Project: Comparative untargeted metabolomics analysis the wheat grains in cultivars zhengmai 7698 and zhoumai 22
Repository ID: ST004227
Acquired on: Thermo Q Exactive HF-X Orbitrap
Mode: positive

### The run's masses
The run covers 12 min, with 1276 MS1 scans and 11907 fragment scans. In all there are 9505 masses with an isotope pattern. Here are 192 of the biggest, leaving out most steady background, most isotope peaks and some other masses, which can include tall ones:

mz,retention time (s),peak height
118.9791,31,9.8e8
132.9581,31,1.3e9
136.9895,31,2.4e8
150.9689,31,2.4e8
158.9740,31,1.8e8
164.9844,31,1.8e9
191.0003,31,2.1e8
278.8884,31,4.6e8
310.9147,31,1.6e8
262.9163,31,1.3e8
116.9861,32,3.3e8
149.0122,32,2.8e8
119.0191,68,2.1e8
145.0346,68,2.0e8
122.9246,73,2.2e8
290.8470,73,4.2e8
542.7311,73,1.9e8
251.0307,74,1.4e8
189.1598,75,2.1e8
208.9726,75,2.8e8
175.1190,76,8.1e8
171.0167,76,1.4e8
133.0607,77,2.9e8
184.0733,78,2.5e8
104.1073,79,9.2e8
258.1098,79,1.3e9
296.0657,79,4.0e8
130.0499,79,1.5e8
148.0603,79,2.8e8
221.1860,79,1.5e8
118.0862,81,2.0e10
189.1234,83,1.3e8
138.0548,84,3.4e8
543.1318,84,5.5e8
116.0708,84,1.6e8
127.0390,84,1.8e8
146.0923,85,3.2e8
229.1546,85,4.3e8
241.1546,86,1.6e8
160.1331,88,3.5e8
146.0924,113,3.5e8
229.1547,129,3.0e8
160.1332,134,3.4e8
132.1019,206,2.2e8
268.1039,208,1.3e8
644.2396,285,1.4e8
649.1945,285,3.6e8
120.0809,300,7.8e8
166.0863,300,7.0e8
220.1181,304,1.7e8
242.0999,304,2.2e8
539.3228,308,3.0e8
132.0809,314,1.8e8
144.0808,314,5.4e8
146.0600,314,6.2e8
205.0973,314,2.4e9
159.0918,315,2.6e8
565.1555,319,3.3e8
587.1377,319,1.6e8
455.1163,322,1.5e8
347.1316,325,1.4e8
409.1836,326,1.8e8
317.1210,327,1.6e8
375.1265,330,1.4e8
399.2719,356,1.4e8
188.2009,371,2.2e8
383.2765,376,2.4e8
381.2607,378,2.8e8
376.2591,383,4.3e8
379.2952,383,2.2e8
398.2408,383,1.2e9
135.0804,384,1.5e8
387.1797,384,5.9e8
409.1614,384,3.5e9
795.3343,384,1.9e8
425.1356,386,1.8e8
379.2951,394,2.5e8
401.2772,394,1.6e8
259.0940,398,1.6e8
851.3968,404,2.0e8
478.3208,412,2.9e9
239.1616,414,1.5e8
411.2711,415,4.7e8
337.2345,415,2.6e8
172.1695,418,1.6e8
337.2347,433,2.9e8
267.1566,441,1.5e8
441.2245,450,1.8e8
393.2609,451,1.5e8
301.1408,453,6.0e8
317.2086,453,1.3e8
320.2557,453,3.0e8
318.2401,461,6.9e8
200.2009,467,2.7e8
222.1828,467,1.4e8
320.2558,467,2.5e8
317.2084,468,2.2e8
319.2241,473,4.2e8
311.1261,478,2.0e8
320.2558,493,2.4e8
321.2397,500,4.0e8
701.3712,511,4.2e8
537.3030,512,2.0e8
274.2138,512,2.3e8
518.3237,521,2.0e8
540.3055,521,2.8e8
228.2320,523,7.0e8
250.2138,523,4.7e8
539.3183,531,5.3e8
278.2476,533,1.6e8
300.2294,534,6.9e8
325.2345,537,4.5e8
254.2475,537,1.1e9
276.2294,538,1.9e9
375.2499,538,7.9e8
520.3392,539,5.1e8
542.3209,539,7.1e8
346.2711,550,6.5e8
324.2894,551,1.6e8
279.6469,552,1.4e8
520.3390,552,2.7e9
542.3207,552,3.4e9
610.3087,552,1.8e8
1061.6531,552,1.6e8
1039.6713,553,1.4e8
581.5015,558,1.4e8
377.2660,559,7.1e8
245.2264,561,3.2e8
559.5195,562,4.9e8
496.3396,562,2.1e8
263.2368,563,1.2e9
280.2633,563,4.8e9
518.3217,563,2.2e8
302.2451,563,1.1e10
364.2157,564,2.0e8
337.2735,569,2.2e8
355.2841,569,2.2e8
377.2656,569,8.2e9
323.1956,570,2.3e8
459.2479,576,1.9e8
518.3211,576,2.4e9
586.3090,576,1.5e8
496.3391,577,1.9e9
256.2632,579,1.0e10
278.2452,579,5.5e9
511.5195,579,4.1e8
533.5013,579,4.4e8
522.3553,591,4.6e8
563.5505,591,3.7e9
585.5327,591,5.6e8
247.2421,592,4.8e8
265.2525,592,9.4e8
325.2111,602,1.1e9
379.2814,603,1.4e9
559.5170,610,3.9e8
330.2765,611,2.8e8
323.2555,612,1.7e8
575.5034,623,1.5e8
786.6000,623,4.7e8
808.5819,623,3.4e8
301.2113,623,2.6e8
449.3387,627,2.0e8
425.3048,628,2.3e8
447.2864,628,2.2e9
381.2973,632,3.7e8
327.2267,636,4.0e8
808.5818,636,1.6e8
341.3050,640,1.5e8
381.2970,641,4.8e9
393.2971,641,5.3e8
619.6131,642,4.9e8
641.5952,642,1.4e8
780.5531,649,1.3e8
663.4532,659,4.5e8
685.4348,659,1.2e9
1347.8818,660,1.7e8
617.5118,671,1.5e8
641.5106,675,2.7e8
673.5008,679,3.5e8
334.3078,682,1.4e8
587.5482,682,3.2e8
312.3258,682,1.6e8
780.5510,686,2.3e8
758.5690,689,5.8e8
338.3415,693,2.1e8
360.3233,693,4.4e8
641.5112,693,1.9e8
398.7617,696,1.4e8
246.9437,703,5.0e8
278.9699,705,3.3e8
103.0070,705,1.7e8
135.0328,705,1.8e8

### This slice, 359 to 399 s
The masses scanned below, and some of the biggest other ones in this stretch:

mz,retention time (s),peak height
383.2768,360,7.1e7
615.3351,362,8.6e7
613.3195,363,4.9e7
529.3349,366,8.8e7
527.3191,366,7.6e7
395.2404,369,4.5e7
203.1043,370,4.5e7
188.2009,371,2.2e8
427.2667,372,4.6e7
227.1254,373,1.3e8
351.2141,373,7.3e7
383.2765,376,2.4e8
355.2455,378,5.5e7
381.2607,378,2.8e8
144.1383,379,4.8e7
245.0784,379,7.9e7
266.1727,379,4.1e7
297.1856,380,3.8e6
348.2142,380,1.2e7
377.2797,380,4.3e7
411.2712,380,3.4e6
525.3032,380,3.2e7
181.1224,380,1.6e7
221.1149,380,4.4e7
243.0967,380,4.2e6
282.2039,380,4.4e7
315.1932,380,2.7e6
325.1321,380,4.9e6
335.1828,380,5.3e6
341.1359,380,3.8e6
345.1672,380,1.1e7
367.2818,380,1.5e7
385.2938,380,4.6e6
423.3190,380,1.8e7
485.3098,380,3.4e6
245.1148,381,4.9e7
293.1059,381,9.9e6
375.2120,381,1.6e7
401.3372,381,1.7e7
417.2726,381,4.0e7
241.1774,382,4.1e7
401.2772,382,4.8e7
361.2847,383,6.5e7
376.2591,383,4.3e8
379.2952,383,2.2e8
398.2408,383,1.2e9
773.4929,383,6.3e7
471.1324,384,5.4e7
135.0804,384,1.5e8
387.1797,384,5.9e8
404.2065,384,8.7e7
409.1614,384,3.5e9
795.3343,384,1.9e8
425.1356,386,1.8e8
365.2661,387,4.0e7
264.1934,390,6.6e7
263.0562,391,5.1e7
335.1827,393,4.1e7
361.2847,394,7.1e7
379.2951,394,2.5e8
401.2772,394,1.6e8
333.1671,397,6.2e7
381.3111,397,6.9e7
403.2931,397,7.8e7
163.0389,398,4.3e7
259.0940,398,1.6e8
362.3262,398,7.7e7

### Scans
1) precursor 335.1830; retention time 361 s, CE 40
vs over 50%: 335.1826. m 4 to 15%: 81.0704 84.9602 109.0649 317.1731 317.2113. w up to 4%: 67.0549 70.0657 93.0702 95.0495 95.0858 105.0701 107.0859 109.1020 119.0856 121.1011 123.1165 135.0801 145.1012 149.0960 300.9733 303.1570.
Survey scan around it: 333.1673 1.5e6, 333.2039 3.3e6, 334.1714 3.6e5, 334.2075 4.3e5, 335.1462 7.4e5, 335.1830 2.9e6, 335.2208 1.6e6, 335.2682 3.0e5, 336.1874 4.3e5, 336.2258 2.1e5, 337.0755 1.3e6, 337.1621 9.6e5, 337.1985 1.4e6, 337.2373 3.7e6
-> Losses from the precursor: H2O to 317.1731, CH4O to 303.1570. Low-mass fragments fit 145.1012 C11H13+, 123.1165 C9H15+, 121.1011 C9H13+, 119.0856 C9H11+, 109.1020 C8H13+, 109.0649 C7H9O+, 107.0859 C8H11+, 105.0701 C8H9+, 95.0858 C7H11+, 95.0495 C6H7O+, 93.0702 C7H9+, 81.0704 C6H9+, 70.0657 C4H8N+, 67.0549 C5H7+.

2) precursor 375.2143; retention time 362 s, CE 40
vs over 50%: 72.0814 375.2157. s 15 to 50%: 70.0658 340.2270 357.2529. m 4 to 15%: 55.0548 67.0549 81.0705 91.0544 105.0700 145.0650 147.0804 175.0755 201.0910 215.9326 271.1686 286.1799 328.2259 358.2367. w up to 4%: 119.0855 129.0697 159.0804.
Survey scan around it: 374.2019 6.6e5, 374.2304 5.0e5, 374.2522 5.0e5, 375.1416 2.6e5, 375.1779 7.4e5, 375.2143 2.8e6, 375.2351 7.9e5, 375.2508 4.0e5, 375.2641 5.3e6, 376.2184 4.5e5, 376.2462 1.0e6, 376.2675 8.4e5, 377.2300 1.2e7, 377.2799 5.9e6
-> Low-mass fragments fit 129.0697 C10H9+, 119.0855 C9H11+, 105.0700 C8H9+, 91.0544 C7H7+, 81.0705 C6H9+, 72.0814 C4H10N+, 70.0658 C4H8N+, 67.0549 C5H7+, 55.0548 C4H7+. The spectrum may be mixed.

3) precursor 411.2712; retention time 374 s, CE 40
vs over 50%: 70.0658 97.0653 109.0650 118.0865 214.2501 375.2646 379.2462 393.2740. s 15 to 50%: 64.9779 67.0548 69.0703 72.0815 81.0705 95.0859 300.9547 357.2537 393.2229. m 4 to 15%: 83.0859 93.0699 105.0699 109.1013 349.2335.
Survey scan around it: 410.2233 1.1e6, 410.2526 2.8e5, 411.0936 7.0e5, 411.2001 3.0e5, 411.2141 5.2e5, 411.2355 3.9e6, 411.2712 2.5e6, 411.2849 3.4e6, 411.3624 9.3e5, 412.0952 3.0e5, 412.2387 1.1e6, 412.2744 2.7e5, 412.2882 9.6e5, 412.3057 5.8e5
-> Losses from the precursor: CH4O to 379.2462. Low-mass fragments fit 118.0865 C5H12NO2+, 109.1013 C8H13+, 109.0650 C7H9O+, 105.0699 C8H9+, 97.0653 C6H9O+, 95.0859 C7H11+, 93.0699 C7H9+, 83.0859 C6H11+, 81.0705 C6H9+, 72.0815 C4H10N+, 70.0658 C4H8N+, 69.0703 C5H9+, 67.0548 C5H7+. The spectrum may be mixed.

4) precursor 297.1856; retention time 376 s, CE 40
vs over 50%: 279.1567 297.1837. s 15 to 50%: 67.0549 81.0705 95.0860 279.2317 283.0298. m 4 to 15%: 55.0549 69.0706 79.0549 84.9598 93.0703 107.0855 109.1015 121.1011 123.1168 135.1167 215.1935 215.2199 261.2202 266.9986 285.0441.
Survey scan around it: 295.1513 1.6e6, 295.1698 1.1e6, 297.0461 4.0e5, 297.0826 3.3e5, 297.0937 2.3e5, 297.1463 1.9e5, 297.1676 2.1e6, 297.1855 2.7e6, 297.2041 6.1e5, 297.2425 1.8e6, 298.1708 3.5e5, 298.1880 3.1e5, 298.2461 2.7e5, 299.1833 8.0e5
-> Low-mass fragments fit 135.1167 C10H15+, 123.1168 C9H15+, 121.1011 C9H13+, 109.1015 C8H13+, 107.0855 C8H11+, 95.0860 C7H11+, 93.0703 C7H9+, 81.0705 C6H9+, 79.0549 C6H7+, 69.0706 C5H9+, 67.0549 C5H7+, 55.0549 C4H7+. The spectrum may be mixed.

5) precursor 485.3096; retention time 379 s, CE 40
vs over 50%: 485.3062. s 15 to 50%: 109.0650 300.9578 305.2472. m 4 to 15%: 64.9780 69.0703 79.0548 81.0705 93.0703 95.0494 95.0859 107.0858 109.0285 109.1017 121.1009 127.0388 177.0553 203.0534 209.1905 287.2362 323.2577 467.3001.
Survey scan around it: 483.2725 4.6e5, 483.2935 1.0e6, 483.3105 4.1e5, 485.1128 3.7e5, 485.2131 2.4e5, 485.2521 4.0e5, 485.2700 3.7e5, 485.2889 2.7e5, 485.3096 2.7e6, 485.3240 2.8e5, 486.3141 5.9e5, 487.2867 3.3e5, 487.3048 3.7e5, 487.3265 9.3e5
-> Losses from the precursor: H2O to 467.3001, C6H10O5 to 323.2577, C6H12O6 to 305.2472. Low-mass fragments fit 121.1009 C9H13+, 109.1017 C8H13+, 109.0650 C7H9O+, 107.0858 C8H11+, 95.0859 C7H11+, 95.0494 C6H7O+, 93.0703 C7H9+, 81.0705 C6H9+, 79.0548 C6H7+, 69.0703 C5H9+.

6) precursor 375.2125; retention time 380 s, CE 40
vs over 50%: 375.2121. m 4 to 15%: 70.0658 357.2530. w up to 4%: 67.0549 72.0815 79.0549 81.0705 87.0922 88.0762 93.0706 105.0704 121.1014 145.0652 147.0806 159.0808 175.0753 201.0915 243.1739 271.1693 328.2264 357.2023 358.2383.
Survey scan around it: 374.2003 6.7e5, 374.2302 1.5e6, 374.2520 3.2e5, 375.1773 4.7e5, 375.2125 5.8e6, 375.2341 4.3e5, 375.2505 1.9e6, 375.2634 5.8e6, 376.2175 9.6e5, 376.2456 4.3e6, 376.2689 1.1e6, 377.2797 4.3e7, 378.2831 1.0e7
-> Low-mass fragments fit 121.1014 C9H13+, 105.0704 C8H9+, 93.0706 C7H9+, 88.0762 C4H10NO+, 87.0922 C4H11N2+, 81.0705 C6H9+, 79.0549 C6H7+, 72.0815 C4H10N+, 70.0658 C4H8N+, 67.0549 C5H7+. The spectrum may be mixed.

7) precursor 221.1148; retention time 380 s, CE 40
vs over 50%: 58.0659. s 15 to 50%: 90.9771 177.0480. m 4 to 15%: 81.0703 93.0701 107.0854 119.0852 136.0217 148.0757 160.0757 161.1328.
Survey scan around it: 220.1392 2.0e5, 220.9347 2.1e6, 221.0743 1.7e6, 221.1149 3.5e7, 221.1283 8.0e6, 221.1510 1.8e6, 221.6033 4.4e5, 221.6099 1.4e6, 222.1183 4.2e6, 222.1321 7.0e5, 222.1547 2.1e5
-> Best ion formula, uncertain: C11H18NaO3+. This ion alone may not settle the call.

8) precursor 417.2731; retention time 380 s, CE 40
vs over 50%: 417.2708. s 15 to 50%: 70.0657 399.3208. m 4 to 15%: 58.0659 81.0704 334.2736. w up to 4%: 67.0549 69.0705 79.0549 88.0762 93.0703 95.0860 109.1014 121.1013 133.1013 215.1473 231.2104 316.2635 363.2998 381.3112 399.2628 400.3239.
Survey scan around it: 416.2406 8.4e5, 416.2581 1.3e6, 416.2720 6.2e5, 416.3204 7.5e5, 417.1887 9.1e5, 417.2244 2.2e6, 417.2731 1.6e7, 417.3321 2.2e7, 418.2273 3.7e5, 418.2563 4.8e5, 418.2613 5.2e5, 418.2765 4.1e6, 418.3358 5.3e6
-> Low-mass fragments fit 133.1013 C10H13+, 121.1013 C9H13+, 109.1014 C8H13+, 95.0860 C7H11+, 93.0703 C7H9+, 88.0762 C4H10NO+, 81.0704 C6H9+, 79.0549 C6H7+, 70.0657 C4H8N+, 69.0705 C5H9+, 67.0549 C5H7+, 58.0659 C3H8N+. The spectrum may be mixed.

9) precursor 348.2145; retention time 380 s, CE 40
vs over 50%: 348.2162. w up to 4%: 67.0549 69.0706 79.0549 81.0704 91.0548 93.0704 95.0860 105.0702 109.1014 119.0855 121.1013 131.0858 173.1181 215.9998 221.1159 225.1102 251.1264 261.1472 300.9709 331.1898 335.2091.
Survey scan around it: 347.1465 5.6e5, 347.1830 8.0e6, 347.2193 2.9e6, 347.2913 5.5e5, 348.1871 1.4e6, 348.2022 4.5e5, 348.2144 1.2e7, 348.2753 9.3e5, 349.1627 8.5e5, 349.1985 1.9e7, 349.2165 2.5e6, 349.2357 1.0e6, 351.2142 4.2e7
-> Best ion formula, uncertain: C18H31NNaO4+.
Fragment ions: 67.0549: C5H7+ | 69.0706: C5H9+ | 79.0549: C6H7+ | 81.0704: C6H9+ | 91.0548: C7H7+ | 93.0704: C7H9+ | 95.0860: C7H11+ | 105.0702: C8H9+ | 109.1014: C8H13+ | 119.0855: C9H11+ | 121.1013: C9H13+ | 131.0858: C10H11+ | 173.1181: C9H17O3+ | 221.1159: C11H18NaO3+ | 225.1102: C10H18NaO4+ | 251.1264: C12H20NaO4+ | 261.1472: C14H22NaO3+ | 331.1898: C18H28NaO4+ | 348.2162: C18H31NNaO4+ (precursor)

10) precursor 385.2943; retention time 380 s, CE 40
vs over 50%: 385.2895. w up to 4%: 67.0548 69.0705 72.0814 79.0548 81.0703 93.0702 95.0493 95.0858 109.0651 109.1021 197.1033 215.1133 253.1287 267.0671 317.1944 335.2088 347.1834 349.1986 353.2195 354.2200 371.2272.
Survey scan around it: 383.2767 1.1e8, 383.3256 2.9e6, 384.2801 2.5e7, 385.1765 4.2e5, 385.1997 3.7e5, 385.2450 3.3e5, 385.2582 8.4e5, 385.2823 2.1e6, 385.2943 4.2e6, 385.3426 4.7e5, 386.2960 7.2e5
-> Low-mass fragments fit 109.1021 C8H13+, 109.0651 C7H9O+, 95.0858 C7H11+, 95.0493 C6H7O+, 93.0702 C7H9+, 81.0703 C6H9+, 79.0548 C6H7+, 72.0814 C4H10N+, 69.0705 C5H9+, 67.0548 C5H7+. The spectrum may be mixed.

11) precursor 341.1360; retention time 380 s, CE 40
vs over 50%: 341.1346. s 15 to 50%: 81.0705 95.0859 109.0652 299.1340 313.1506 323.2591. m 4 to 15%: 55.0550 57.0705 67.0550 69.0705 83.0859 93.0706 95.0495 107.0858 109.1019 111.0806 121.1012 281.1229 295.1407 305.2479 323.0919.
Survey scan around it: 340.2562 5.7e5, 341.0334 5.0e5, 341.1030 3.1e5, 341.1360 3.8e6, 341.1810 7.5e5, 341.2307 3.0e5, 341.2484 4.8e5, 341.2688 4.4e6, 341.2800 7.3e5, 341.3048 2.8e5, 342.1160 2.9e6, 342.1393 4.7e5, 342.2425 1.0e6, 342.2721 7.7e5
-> Low-mass fragments fit 121.1012 C9H13+, 111.0806 C7H11O+, 109.1019 C8H13+, 109.0652 C7H9O+, 107.0858 C8H11+, 95.0859 C7H11+, 95.0495 C6H7O+, 93.0706 C7H9+, 83.0859 C6H11+, 81.0705 C6H9+, 69.0705 C5H9+, 67.0550 C5H7+, 57.0705 C4H9+, 55.0550 C4H7+. The spectrum may be mixed.

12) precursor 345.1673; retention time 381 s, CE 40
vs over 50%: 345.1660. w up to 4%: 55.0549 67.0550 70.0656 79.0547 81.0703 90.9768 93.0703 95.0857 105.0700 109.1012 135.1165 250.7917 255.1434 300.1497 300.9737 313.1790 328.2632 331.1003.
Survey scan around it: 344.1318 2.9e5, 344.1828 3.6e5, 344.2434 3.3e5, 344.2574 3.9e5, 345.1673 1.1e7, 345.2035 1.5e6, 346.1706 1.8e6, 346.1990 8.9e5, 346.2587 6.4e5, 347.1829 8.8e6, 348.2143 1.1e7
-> Low-mass fragments fit 135.1165 C10H15+, 109.1012 C8H13+, 105.0700 C8H9+, 95.0857 C7H11+, 93.0703 C7H9+, 81.0703 C6H9+, 79.0547 C6H7+, 70.0656 C4H8N+, 67.0550 C5H7+, 55.0549 C4H7+.

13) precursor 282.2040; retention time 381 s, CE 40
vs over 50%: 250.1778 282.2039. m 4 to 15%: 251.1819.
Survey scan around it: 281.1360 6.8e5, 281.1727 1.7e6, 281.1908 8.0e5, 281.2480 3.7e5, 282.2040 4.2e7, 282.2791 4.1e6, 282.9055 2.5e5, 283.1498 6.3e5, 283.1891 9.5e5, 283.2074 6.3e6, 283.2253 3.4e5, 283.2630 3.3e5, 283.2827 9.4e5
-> Losses from the precursor: CH4O to 250.1778. Ranked ion formulas (unconfirmed): C14H29NNaO3+ 0.09.

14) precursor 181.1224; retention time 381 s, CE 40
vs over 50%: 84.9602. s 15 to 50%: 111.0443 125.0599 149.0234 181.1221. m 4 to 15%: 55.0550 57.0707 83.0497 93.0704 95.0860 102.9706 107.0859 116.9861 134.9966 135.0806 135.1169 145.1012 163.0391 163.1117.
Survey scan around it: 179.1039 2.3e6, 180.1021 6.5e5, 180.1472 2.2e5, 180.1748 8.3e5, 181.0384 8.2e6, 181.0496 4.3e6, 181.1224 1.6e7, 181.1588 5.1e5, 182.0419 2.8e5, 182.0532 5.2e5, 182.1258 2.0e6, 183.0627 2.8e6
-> C11H17O2+; most likely C11H16O2 as [M+H]+. No structure assigned. Some main peaks are unassigned, so the spectrum may be mixed.

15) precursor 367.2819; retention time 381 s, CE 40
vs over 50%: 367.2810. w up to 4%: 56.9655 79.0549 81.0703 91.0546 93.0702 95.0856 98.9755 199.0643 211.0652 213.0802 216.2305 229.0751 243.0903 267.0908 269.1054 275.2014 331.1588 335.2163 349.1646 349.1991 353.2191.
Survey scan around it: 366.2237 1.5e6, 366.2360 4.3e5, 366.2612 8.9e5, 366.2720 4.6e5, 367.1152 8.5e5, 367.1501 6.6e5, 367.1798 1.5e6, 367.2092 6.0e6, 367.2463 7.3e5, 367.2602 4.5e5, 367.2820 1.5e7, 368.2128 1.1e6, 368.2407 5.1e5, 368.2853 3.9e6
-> Best ion formula, uncertain: C20H40NaO4+. This ion alone may not settle the call.

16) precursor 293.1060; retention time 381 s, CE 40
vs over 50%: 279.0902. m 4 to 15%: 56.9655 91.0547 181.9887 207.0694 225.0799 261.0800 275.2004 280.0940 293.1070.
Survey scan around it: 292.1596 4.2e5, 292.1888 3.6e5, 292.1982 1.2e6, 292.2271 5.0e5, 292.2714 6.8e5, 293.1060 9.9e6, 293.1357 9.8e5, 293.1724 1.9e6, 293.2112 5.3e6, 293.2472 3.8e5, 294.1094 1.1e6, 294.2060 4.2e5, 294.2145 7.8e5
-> Likely metal adduct ion.

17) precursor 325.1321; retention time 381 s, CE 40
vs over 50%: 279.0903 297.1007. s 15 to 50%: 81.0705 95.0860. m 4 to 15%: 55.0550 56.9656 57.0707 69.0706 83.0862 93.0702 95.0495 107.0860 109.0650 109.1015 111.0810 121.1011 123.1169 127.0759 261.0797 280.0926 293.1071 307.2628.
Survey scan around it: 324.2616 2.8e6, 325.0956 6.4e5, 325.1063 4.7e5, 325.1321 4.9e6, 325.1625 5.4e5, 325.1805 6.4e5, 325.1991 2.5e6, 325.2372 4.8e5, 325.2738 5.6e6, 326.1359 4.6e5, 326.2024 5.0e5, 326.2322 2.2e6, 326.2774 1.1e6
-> Losses from the precursor: C2H4 to 297.1007, C2H6O to 279.0903. Ranked ion formulas (unconfirmed): C13H25O7S+ 0.60. If right, neutral C13H24O7S, [M+H]+. If C13H25O7S+: assigned ions: 297.1007 C11H21O7S+, 293.1071 C12H21O6S+, 279.0903 C11H19O6S+, 261.0797 C11H17O5S+, 127.0759 C7H11O2+, 123.1169 C9H15+, 121.1011 C9H13+, 111.0810 C7H11O+, 109.1015 C8H13+, 109.0650 C7H9O+, 107.0860 C8H11+, 95.0860 C7H11+, 95.0495 C6H7O+, 93.0702 C7H9+, 83.0862 C6H11+, 81.0705 C6H9+, 69.0706 C5H9+, 57.0707 C4H9+, 55.0550 C4H7+. The spectrum may be mixed.

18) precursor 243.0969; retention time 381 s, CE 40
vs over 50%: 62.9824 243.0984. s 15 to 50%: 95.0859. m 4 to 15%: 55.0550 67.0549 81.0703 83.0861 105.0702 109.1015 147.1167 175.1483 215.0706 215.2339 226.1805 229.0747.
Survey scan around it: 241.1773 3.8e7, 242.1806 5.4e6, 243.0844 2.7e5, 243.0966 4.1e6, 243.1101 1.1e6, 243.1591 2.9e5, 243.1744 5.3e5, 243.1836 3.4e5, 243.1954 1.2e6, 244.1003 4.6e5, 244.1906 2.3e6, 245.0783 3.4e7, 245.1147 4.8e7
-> Low-mass fragments fit 81.0703 C6H9+, 67.0549 C5H7+. The spectrum may be mixed.

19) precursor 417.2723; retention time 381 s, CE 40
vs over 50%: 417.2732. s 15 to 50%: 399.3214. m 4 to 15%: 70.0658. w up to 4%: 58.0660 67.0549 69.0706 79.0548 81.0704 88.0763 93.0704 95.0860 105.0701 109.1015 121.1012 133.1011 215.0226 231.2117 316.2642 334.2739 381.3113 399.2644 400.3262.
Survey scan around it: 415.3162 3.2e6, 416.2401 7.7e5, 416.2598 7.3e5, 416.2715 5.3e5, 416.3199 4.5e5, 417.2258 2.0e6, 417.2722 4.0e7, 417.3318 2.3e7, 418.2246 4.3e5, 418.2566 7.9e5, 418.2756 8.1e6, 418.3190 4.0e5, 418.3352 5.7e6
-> C22H38N2NaO4+; most likely C22H38N2O4 as [M+Na]+. No structure assigned. This ion alone may not settle the call.
Fragment ions: 58.0660: C3H8N+ | 67.0549: C5H7+ | 69.0706: C5H9+ | 70.0658: C4H8N+ | 79.0548: C6H7+ | 81.0704: C6H9+ | 88.0763: C4H10NO+ | 93.0704: C7H9+ | 95.0860: C7H11+ | 105.0701: C8H9+ | 109.1015: C8H13+ | 121.1012: C9H13+ | 133.1011: C10H13+ | 231.2117: C17H27+ | 316.2642: C21H34NO+ | 399.2644: C22H36N2NaO3+ | 417.2732: C22H38N2NaO4+ (precursor)

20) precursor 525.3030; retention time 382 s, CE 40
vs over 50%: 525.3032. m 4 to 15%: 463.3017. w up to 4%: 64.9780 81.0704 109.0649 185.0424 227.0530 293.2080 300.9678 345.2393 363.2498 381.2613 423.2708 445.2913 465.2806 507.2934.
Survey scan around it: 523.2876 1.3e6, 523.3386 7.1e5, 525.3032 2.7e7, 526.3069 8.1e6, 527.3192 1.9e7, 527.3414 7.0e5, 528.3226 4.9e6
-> Ion formula C26H46NaO9+; adduct and structure open. A better scan would help confirm this.

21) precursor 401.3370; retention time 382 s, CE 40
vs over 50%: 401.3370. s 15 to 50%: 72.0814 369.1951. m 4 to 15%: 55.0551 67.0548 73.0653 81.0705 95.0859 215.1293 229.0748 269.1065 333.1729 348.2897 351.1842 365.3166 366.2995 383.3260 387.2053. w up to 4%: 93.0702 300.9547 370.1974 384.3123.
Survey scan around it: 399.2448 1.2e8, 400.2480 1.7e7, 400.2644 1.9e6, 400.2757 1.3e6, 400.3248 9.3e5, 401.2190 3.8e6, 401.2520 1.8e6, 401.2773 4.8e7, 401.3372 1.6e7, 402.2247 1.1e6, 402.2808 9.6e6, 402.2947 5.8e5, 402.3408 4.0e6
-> C22H45N2O4+; most likely C22H44N2O4 as [M+H]+. No structure assigned. A better scan would help confirm this. The spectrum may be mixed.
Fragment ions: 55.0551: C4H7+ | 67.0548: C5H7+ | 72.0814: C4H10N+ | 73.0653: C4H9O+ | 81.0705: C6H9+ | 93.0702: C7H9+ | 95.0859: C7H11+ | 215.1293: C11H19O4+ | 348.2897: C22H38NO2+ | 365.3166: C22H41N2O2+ | 384.3123: C22H42NO4+ | 401.3370: C22H45N2O4+ (precursor)

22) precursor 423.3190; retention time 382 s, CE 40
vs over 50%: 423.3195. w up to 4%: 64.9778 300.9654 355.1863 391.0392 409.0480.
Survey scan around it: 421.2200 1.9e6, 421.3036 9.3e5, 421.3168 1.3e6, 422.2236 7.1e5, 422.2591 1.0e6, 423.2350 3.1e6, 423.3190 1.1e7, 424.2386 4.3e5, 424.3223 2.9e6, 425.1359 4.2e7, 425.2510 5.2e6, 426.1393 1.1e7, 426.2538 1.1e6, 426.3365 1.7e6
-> Elutes with scan 21, and the two masses fit one molecule, C22H44N2O4, as [M+H]+ there and [M+Na]+ here. The ion is then C22H44N2NaO4+.

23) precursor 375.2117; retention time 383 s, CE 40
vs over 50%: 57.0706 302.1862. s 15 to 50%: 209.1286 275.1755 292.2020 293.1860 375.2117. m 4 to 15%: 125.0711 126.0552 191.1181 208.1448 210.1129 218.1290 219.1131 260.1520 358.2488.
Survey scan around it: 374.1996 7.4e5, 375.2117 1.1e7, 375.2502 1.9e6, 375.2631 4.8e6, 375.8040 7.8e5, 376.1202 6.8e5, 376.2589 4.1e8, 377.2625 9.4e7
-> Low-mass fragments fit 126.0552 C6H8NO2+, 125.0711 C6H9N2O+, 57.0706 C4H9+.

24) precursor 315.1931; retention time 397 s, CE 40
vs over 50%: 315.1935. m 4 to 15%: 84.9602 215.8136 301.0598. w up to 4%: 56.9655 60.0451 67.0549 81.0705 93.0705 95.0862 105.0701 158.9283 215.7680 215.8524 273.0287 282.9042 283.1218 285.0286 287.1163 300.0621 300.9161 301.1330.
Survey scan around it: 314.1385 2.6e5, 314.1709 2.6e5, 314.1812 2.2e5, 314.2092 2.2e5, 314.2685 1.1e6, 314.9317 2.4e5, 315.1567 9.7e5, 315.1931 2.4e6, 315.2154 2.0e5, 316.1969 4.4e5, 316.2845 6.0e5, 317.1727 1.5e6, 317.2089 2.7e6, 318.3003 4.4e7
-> Ion formula C18H28NaO3+; adduct and structure open. This ion alone may not settle the call.

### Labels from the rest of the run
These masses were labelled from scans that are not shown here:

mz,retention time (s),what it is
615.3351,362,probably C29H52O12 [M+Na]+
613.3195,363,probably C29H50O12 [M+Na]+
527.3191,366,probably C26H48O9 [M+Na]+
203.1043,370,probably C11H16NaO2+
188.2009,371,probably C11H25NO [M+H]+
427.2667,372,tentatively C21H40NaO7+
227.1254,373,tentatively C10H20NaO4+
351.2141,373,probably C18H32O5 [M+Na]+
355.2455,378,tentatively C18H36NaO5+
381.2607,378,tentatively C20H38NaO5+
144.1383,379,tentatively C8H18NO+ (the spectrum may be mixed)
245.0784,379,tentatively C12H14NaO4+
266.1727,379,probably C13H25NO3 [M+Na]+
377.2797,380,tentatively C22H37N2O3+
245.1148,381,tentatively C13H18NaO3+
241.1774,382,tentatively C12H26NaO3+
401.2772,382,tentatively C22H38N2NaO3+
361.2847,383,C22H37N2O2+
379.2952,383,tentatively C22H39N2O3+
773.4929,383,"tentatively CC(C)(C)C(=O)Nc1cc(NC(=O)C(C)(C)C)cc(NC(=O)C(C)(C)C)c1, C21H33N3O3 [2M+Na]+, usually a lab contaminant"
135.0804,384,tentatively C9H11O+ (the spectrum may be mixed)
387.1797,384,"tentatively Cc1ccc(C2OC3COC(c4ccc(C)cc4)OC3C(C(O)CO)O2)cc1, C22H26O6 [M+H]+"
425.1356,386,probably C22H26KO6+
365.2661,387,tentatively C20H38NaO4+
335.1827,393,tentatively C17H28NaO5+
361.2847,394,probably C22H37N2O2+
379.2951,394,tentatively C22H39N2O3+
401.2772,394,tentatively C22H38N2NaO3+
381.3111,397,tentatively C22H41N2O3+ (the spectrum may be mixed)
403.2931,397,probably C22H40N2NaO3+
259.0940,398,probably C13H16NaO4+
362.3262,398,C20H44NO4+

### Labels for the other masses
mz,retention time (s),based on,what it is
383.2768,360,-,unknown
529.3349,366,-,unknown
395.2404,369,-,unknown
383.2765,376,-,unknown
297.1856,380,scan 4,unknown
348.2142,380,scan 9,tentatively C18H31NNaO4+
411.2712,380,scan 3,unknown
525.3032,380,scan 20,probably C26H46NaO9+
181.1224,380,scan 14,probably C11H16O2 [M+H]+ (the spectrum may be mixed)
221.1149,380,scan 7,tentatively C11H18NaO3+
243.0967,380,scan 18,unknown
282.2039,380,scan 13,unknown
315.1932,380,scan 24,probably C18H28NaO3+
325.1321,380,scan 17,unknown
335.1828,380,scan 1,unknown
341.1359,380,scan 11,unknown
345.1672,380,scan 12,unknown
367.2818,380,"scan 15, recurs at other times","tentatively C20H40NaO4+ (perhaps background, or a peak's tail)"
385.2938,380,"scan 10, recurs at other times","unknown (perhaps background, or a peak's tail)"
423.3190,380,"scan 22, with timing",probably [M+Na]+ of the molecule that gives 401.3372 (C22H44N2O4)
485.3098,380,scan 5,unknown
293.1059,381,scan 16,probably a metal adduct ion
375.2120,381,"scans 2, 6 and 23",unknown
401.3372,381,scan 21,probably C22H44N2O4 [M+H]+ (the spectrum may be mixed)
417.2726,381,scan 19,probably C22H38N2O4 [M+Na]+
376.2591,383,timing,"probably [M+H]+ of the molecule that gives 773.4929 (C21H33N3O3), usually a lab contaminant"
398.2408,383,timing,"probably [M+Na]+ of the molecule that gives 773.4929 (C21H33N3O3), usually a lab contaminant"
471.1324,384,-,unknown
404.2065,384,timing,probably [M+NH4]+ of the molecule that gives 387.1797 (C22H26O6)
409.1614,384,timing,probably [M+Na]+ of the molecule that gives 387.1797 (C22H26O6)
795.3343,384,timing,probably [2M+Na]+ of the molecule that gives 387.1797 (C22H26O6)
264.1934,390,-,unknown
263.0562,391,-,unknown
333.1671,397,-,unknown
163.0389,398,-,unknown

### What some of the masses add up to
- At 381 s, 2 masses probably come from one molecule, C22H44N2O4: 401.3372 [M+H]+ and 423.3190 [M+Na]+.
- At 383 s, 3 masses probably come from one molecule, tentatively CC(C)(C)C(=O)Nc1cc(NC(=O)C(C)(C)C)cc(NC(=O)C(C)(C)C)c1 (C21H33N3O3), usually a lab contaminant: 773.4929 [2M+Na]+, 376.2591 [M+H]+ and 398.2408 [M+Na]+.
- At 384 s, 4 masses probably come from one molecule, tentatively Cc1ccc(C2OC3COC(c4ccc(C)cc4)OC3C(C(O)CO)O2)cc1 (C22H26O6): 387.1797 [M+H]+, 409.1614 [M+Na]+, 404.2065 [M+NH4]+ and 795.3343 [2M+Na]+.